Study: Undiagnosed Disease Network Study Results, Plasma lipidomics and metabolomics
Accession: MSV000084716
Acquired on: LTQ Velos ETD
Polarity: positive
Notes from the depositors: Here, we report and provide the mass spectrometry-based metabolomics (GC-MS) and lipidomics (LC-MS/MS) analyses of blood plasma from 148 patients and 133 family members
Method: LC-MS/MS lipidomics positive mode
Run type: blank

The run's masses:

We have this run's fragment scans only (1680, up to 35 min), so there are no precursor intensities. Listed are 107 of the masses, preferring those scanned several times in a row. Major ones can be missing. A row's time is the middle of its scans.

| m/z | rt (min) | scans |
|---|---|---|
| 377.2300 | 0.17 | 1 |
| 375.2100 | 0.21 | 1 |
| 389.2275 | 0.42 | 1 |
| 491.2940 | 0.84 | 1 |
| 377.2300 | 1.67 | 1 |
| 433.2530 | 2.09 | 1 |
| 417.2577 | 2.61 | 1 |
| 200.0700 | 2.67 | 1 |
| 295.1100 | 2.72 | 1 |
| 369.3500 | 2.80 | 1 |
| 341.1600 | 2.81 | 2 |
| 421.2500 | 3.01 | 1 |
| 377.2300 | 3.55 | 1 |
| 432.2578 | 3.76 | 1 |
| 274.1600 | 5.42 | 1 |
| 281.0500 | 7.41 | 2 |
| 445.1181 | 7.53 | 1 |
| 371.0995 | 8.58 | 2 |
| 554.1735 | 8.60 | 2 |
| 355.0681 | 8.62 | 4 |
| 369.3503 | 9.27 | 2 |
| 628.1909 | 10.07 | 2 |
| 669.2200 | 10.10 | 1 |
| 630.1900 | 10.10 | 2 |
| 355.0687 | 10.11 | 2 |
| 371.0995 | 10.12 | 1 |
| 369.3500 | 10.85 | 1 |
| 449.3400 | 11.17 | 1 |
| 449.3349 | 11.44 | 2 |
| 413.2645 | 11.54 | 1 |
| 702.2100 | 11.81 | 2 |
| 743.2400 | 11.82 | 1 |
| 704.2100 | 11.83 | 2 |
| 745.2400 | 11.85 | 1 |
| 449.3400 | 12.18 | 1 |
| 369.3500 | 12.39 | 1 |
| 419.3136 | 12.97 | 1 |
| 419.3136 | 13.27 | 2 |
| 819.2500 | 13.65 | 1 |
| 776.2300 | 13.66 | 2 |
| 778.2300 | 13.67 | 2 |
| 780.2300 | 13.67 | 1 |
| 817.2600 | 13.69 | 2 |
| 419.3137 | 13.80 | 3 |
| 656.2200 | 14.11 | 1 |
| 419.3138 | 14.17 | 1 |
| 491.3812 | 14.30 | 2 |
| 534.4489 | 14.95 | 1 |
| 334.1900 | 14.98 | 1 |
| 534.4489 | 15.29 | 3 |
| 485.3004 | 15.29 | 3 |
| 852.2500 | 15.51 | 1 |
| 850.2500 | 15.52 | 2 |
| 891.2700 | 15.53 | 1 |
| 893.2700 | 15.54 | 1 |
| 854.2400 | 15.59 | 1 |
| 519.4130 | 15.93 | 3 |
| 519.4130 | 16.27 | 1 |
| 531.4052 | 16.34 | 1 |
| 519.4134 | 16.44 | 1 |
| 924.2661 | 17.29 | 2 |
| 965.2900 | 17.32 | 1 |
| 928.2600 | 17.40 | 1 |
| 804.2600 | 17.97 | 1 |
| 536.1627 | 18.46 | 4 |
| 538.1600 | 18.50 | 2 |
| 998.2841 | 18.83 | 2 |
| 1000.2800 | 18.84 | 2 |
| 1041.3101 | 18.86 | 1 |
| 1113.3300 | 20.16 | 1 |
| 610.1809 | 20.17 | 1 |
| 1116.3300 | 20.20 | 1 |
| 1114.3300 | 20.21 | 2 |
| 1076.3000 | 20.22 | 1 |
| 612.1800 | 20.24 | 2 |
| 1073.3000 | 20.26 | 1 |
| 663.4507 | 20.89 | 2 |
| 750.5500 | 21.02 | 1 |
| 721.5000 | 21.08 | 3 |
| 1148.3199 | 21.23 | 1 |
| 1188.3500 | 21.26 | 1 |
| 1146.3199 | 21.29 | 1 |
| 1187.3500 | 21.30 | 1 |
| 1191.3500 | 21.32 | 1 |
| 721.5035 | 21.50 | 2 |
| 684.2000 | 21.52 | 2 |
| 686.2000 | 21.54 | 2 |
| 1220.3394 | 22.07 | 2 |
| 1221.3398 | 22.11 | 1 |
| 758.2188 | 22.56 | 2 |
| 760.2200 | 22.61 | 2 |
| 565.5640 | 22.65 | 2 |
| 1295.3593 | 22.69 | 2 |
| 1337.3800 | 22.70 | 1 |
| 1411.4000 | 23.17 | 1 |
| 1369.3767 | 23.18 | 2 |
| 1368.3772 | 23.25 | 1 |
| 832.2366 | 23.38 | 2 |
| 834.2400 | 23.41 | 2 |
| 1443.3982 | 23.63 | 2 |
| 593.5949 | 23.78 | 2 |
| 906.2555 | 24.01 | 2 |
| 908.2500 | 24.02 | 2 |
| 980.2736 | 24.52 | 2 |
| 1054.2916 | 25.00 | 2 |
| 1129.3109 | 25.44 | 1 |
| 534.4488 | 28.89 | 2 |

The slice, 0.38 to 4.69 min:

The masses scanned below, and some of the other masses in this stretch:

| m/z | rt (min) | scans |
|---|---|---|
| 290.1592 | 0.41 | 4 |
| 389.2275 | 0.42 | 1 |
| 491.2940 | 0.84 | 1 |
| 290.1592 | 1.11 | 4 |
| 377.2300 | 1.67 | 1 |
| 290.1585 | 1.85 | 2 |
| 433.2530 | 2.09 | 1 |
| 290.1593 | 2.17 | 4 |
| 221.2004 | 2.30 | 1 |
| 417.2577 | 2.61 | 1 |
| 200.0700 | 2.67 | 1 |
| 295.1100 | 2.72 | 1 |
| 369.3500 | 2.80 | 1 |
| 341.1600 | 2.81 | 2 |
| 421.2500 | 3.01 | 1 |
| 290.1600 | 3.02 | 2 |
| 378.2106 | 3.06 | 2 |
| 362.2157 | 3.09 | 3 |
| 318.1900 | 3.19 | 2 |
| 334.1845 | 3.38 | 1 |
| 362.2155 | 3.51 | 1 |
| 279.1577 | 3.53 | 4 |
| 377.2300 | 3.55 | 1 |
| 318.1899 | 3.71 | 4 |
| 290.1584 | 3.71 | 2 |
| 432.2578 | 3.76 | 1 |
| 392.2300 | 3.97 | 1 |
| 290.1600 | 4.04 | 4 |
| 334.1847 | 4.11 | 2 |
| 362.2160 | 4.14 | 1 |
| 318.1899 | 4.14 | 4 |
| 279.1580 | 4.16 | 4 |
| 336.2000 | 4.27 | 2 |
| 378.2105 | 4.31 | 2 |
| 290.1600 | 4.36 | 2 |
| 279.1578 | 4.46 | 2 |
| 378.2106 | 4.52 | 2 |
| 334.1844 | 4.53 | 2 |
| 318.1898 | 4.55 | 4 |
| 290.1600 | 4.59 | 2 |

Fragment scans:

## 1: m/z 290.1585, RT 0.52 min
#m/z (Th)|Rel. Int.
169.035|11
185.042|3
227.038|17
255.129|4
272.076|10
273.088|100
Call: The ion is C13H24NO6+. A better scan would help confirm this. Much of the strong signal is not assigned to this ion.

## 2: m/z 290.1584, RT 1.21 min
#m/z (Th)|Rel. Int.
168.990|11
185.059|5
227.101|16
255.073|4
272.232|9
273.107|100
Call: The ion is C13H24NO6+. A better scan would help confirm this. Much of the strong signal is not assigned to this ion.

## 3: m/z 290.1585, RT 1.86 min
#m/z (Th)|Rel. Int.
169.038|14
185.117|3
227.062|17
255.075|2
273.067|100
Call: The ion is C13H24NO6+. A better scan would help confirm this. Much of the strong signal is not assigned to this ion.

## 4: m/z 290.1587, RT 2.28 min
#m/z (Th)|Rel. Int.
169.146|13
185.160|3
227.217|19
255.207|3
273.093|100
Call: The ion is C13H24NO6+. A better scan would help confirm this. Much of the strong signal is not assigned to this ion.

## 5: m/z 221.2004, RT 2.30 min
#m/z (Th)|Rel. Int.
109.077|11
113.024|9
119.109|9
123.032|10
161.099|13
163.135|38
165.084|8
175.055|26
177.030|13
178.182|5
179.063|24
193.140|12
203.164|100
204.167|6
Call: Low-mass fragments fit 109.077 C6H9N2+. No formula scored well. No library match.

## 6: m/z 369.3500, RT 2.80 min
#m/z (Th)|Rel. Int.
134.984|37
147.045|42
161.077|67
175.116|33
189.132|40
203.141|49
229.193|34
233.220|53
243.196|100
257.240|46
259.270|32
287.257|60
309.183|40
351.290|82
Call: No formula scored well. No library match.

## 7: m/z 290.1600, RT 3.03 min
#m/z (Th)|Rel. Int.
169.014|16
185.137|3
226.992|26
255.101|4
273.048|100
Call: The ion is C13H24NO6+. A better scan would help confirm this. Much of the strong signal is not assigned to this ion.

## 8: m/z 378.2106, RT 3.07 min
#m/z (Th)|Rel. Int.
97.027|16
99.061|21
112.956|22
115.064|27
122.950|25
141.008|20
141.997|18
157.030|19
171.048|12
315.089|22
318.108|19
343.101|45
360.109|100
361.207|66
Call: Tentative composition C17H32NO8+. A better scan would help confirm this. Much of the strong signal is not assigned to this ion.

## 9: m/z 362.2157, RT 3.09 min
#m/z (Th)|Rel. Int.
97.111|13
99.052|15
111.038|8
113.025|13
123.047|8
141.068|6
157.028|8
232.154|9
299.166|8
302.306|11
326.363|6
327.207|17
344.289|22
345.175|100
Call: Tentative composition C17H32NO7+. A better scan would help confirm this.

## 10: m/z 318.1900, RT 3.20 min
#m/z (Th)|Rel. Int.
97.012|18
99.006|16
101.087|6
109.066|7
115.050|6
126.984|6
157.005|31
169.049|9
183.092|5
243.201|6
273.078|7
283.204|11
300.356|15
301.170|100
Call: Tentative composition C15H28NO6+. A better scan would help confirm this. Much of the strong signal is not assigned to this ion.

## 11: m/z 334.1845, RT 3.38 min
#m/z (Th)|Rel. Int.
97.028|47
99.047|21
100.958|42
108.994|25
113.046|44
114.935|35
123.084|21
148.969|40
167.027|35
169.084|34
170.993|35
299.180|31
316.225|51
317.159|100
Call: The ion is C15H28NO7+. A better scan would help confirm this. Much of the strong signal is not assigned to this ion.

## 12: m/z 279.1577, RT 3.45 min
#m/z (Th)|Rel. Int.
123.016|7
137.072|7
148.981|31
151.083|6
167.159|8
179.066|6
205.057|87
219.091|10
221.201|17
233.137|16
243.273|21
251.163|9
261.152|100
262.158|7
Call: The ion is C16H23O4+. A better scan would help confirm this. Much of the strong signal is not assigned to this ion.

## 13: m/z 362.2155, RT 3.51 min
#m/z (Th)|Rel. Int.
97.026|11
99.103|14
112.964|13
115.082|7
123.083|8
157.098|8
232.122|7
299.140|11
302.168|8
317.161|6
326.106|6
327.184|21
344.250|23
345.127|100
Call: The ion is C17H32NO7+. A better scan would help confirm this. Much of the strong signal is not assigned to this ion.

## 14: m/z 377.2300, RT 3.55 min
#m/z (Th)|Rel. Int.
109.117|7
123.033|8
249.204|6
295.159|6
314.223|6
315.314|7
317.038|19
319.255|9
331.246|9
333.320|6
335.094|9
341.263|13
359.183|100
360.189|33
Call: Tentative composition C20H34NaO5+. This ion alone may not settle the call. Much of the strong signal is not assigned to this ion.

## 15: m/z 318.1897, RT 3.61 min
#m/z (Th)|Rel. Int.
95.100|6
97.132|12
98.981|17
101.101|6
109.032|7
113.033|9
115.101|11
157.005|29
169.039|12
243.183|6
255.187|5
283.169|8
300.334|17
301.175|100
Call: The ion is C15H28NO6+. A better scan would help confirm this. Much of the strong signal is not assigned to this ion.

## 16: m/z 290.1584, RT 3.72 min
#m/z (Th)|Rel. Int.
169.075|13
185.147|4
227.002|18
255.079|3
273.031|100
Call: The ion is C13H24NO6+. A better scan would help confirm this. Much of the strong signal is not assigned to this ion.

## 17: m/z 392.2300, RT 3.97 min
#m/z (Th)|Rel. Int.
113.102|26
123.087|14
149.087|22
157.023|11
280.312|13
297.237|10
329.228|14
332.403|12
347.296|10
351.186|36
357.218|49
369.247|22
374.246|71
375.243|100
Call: Tentative composition C18H34NO8+. A better scan would help confirm this. Much of the strong signal is not assigned to this ion.

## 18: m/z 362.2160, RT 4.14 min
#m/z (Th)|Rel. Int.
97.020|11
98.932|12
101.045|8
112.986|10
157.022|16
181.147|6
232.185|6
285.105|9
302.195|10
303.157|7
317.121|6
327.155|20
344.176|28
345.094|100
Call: Tentative composition C17H32NO7+. A better scan would help confirm this. Much of the strong signal is not assigned to this ion.

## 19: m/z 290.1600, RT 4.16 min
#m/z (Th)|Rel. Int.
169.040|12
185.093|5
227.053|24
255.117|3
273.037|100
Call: The ion is C13H24NO6+. A better scan would help confirm this. Much of the strong signal is not assigned to this ion.

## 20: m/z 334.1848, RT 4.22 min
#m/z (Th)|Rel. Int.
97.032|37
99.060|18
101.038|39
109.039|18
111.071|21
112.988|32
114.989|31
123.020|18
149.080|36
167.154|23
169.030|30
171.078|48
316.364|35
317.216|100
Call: The ion is C15H28NO7+. A better scan would help confirm this. Much of the strong signal is not assigned to this ion.

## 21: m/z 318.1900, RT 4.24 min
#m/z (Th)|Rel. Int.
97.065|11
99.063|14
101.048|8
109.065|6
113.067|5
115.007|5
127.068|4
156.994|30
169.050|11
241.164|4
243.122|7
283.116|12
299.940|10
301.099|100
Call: The ion is C15H28NO6+. A better scan would help confirm this. Much of the strong signal is not assigned to this ion.

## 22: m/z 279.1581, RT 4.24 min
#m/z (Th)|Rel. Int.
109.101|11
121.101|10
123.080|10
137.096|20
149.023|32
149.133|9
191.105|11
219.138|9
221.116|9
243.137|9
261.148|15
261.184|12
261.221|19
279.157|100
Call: C16H23O4+; most likely C16H22O4 as [M+H]+. No structure assigned. Estimated probability 0.85.
Candidates for C16H22O4 [M+H]+, with the chance of each: Dibutyl phthalate, CCCCOC(=O)c1ccccc1C(=O)OCCCC, p=0.16 | Octyl hydrogen phthalate, CCCCCCCCOC(=O)c1ccccc1C(=O)O, p=0.07 | MEHP, CCCCC(CC)COC(=O)c1ccccc1C(=O)O, p=0.05 | Diisobutyl phthalate, CC(C)COC(=O)c1ccccc1C(=O)OCC(C)C, p=0.04 | Dibutyl terephthalate, CCCCOC(=O)c1ccc(C(=O)OCCCC)cc1, p=0.03 | not listed, p=0.65
Assigned peaks: 109.101 C8H13+ | 121.101 C9H13+ | 123.080 C8H11O+ | 137.096 C9H13O+ | 149.023 C8H5O3+ | 149.133 C11H17+ | 219.138 C14H19O2+ loss of C2H4O2 | 221.116 C13H17O3+ loss of C3H6O | 243.137 C16H19O2+ loss of 2 H2O | 261.148 C16H21O3+ loss of H2O | 279.157 C16H23O4+ (precursor)

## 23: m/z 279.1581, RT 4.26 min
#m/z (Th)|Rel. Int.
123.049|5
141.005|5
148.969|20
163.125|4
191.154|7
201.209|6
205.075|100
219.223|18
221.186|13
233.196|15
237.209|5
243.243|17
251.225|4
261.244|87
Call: The ion is C16H23O4+. A better scan would help confirm this. Much of the strong signal is not assigned to this ion.

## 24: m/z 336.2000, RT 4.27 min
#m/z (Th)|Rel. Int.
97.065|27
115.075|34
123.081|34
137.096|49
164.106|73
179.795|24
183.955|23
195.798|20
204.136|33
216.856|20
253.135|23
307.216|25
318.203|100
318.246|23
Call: Tentative composition C15H30NO7+. This ion alone may not settle the call.

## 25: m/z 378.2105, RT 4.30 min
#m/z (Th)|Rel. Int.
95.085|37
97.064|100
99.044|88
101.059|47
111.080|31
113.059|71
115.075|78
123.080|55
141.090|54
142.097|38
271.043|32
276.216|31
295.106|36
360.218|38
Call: Tentative composition C17H32NO8+. A better scan would help confirm this. Estimated probability 0.77.
Assigned peaks: 95.085 C7H11+ | 97.064 C6H9O+ | 99.044 C5H7O2+ | 101.059 C5H9O2+ | 111.080 C7H11O+ | 113.059 C6H9O2+ | 115.075 C6H11O2+ | 123.080 C8H11O+ | 141.090 C8H13O2+ | 276.216 C14H30NO4+

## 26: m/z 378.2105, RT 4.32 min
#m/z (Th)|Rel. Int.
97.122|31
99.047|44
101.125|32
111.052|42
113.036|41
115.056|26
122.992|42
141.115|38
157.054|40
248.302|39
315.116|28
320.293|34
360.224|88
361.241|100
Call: Tentative composition C17H32NO8+. A better scan would help confirm this. Much of the strong signal is not assigned to this ion.

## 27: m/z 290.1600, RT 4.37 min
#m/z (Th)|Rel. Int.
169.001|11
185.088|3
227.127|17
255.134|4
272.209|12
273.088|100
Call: The ion is C13H24NO6+. A better scan would help confirm this. Much of the strong signal is not assigned to this ion.

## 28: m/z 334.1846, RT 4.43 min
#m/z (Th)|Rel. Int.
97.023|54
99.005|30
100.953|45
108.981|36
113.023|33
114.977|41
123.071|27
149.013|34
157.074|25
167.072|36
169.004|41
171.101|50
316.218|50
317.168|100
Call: Tentative composition C15H28NO7+. A better scan would help confirm this. Much of the strong signal is not assigned to this ion.

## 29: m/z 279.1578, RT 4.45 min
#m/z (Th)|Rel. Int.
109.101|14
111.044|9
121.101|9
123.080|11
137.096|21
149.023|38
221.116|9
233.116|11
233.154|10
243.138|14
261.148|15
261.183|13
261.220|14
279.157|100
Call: C16H23O4+; most likely C16H22O4 as [M+H]+. No structure assigned. Estimated probability 0.85.
Candidates for C16H22O4 [M+H]+, with the chance of each: Dibutyl phthalate, CCCCOC(=O)c1ccccc1C(=O)OCCCC, p=0.16 | Octyl hydrogen phthalate, CCCCCCCCOC(=O)c1ccccc1C(=O)O, p=0.05 | MEHP, CCCCC(CC)COC(=O)c1ccccc1C(=O)O, p=0.04 | Diisobutyl phthalate, CC(C)COC(=O)c1ccccc1C(=O)OCC(C)C, p=0.03 | bis(but-2-ynyl) octanedioate, CC#CCOC(=O)CCCCCCC(=O)OCC#CC, p=0.03 | not listed, p=0.69
Assigned peaks: 109.101 C8H13+ | 111.044 C6H7O2+ | 121.101 C9H13+ | 123.080 C8H11O+ | 137.096 C9H13O+ | 149.023 C8H5O3+ | 221.116 C13H17O3+ loss of C3H6O | 233.116 C14H17O3+ loss of C2H6O | 233.154 C15H21O2+ loss of CH2O2 | 243.138 C16H19O2+ loss of 2 H2O | 261.148 C16H21O3+ loss of H2O | 279.157 C16H23O4+ (precursor)

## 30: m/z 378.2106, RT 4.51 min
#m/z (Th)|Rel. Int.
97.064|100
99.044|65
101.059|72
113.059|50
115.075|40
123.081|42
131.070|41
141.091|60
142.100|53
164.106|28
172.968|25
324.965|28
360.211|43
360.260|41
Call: Tentative composition C17H32NO8+. A better scan would help confirm this. Estimated probability 0.77.
Assigned peaks: 97.064 C6H9O+ | 99.044 C5H7O2+ | 101.059 C5H9O2+ | 113.059 C6H9O2+ | 115.075 C6H11O2+ | 123.081 C8H11O+ | 131.070 C6H11O3+ | 141.091 C8H13O2+ | 164.106 C10H14NO+

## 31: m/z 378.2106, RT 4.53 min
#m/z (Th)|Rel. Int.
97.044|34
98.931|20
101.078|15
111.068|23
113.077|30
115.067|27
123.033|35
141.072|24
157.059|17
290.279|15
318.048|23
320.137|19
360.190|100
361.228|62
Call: Tentative composition C17H32NO8+. A better scan would help confirm this. Much of the strong signal is not assigned to this ion.

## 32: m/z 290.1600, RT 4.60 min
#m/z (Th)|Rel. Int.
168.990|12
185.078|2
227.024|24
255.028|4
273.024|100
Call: The ion is C13H24NO6+. A better scan would help confirm this. Much of the strong signal is not assigned to this ion.

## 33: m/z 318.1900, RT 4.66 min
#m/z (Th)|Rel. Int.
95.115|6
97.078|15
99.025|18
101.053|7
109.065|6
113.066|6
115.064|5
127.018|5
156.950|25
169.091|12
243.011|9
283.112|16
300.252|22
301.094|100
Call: The ion is C15H28NO6+. A better scan would help confirm this. Much of the strong signal is not assigned to this ion.

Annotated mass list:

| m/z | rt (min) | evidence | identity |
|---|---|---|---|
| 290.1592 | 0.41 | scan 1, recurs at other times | probably C13H24NO6+ (the spectrum may be mixed) (perhaps background, or a peak's tail) |
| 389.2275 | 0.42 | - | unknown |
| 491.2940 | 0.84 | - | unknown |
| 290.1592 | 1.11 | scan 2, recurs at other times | probably C13H24NO6+ (the spectrum may be mixed) (perhaps background, or a peak's tail) |
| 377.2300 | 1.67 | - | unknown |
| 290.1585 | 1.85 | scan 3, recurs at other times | probably C13H24NO6+ (the spectrum may be mixed) (perhaps background, or a peak's tail) |
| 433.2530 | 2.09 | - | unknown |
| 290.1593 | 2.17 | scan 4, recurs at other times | probably C13H24NO6+ (the spectrum may be mixed) (perhaps background, or a peak's tail) |
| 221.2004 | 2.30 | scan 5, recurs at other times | unknown (perhaps background, or a peak's tail) |
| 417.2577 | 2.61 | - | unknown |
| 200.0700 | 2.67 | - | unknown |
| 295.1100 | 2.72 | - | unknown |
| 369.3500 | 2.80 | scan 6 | unknown |
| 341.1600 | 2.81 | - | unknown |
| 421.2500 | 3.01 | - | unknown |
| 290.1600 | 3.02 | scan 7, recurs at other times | probably C13H24NO6+ (the spectrum may be mixed) (perhaps background, or a peak's tail) |
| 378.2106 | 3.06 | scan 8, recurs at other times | tentatively C17H32NO8+ (the spectrum may be mixed) (perhaps background, or a peak's tail) |
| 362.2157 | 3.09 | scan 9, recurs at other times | tentatively C17H32NO7+ (perhaps background, or a peak's tail) |
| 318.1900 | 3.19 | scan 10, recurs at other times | tentatively C15H28NO6+ (the spectrum may be mixed) (perhaps background, or a peak's tail) |
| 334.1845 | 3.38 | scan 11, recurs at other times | probably C15H28NO7+ (the spectrum may be mixed) (perhaps background, or a peak's tail) |
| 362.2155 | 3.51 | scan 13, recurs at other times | probably C17H32NO7+ (the spectrum may be mixed) (perhaps background, or a peak's tail) |
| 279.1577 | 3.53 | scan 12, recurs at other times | probably C16H23O4+ (the spectrum may be mixed) (perhaps background, or a peak's tail) |
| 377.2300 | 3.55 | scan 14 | tentatively C20H34NaO5+ (the spectrum may be mixed) |
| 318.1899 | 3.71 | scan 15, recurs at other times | probably C15H28NO6+ (the spectrum may be mixed) (perhaps background, or a peak's tail) |
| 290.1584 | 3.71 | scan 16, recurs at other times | probably C13H24NO6+ (the spectrum may be mixed) (perhaps background, or a peak's tail) |
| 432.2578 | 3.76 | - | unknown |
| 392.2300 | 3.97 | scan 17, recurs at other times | tentatively C18H34NO8+ (the spectrum may be mixed) (perhaps background, or a peak's tail) |
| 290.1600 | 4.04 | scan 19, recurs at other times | probably C13H24NO6+ (the spectrum may be mixed) (perhaps background, or a peak's tail) |
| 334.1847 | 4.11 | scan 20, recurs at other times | probably C15H28NO7+ (the spectrum may be mixed) (perhaps background, or a peak's tail) |
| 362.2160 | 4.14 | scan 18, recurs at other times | tentatively C17H32NO7+ (the spectrum may be mixed) (perhaps background, or a peak's tail) |
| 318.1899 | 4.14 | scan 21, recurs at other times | probably C15H28NO6+ (the spectrum may be mixed) (perhaps background, or a peak's tail) |
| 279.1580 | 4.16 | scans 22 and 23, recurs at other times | probably C16H22O4 [M+H]+ (perhaps background, or a peak's tail) |
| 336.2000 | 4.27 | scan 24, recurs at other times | tentatively C15H30NO7+ (perhaps background, or a peak's tail) |
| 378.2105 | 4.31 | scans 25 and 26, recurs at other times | tentatively C17H32NO8+ (perhaps background, or a peak's tail) |
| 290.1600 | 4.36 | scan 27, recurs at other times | probably C13H24NO6+ (the spectrum may be mixed) (perhaps background, or a peak's tail) |
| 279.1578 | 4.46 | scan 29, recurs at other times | probably C16H22O4 [M+H]+ (perhaps background, or a peak's tail) |
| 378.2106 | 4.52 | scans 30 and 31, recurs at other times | tentatively C17H32NO8+ (perhaps background, or a peak's tail) |
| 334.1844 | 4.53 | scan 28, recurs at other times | tentatively C15H28NO7+ (the spectrum may be mixed) (perhaps background, or a peak's tail) |
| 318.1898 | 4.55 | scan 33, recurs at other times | probably C15H28NO6+ (the spectrum may be mixed) (perhaps background, or a peak's tail) |
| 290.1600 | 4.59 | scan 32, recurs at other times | probably C13H24NO6+ (the spectrum may be mixed) (perhaps background, or a peak's tail) |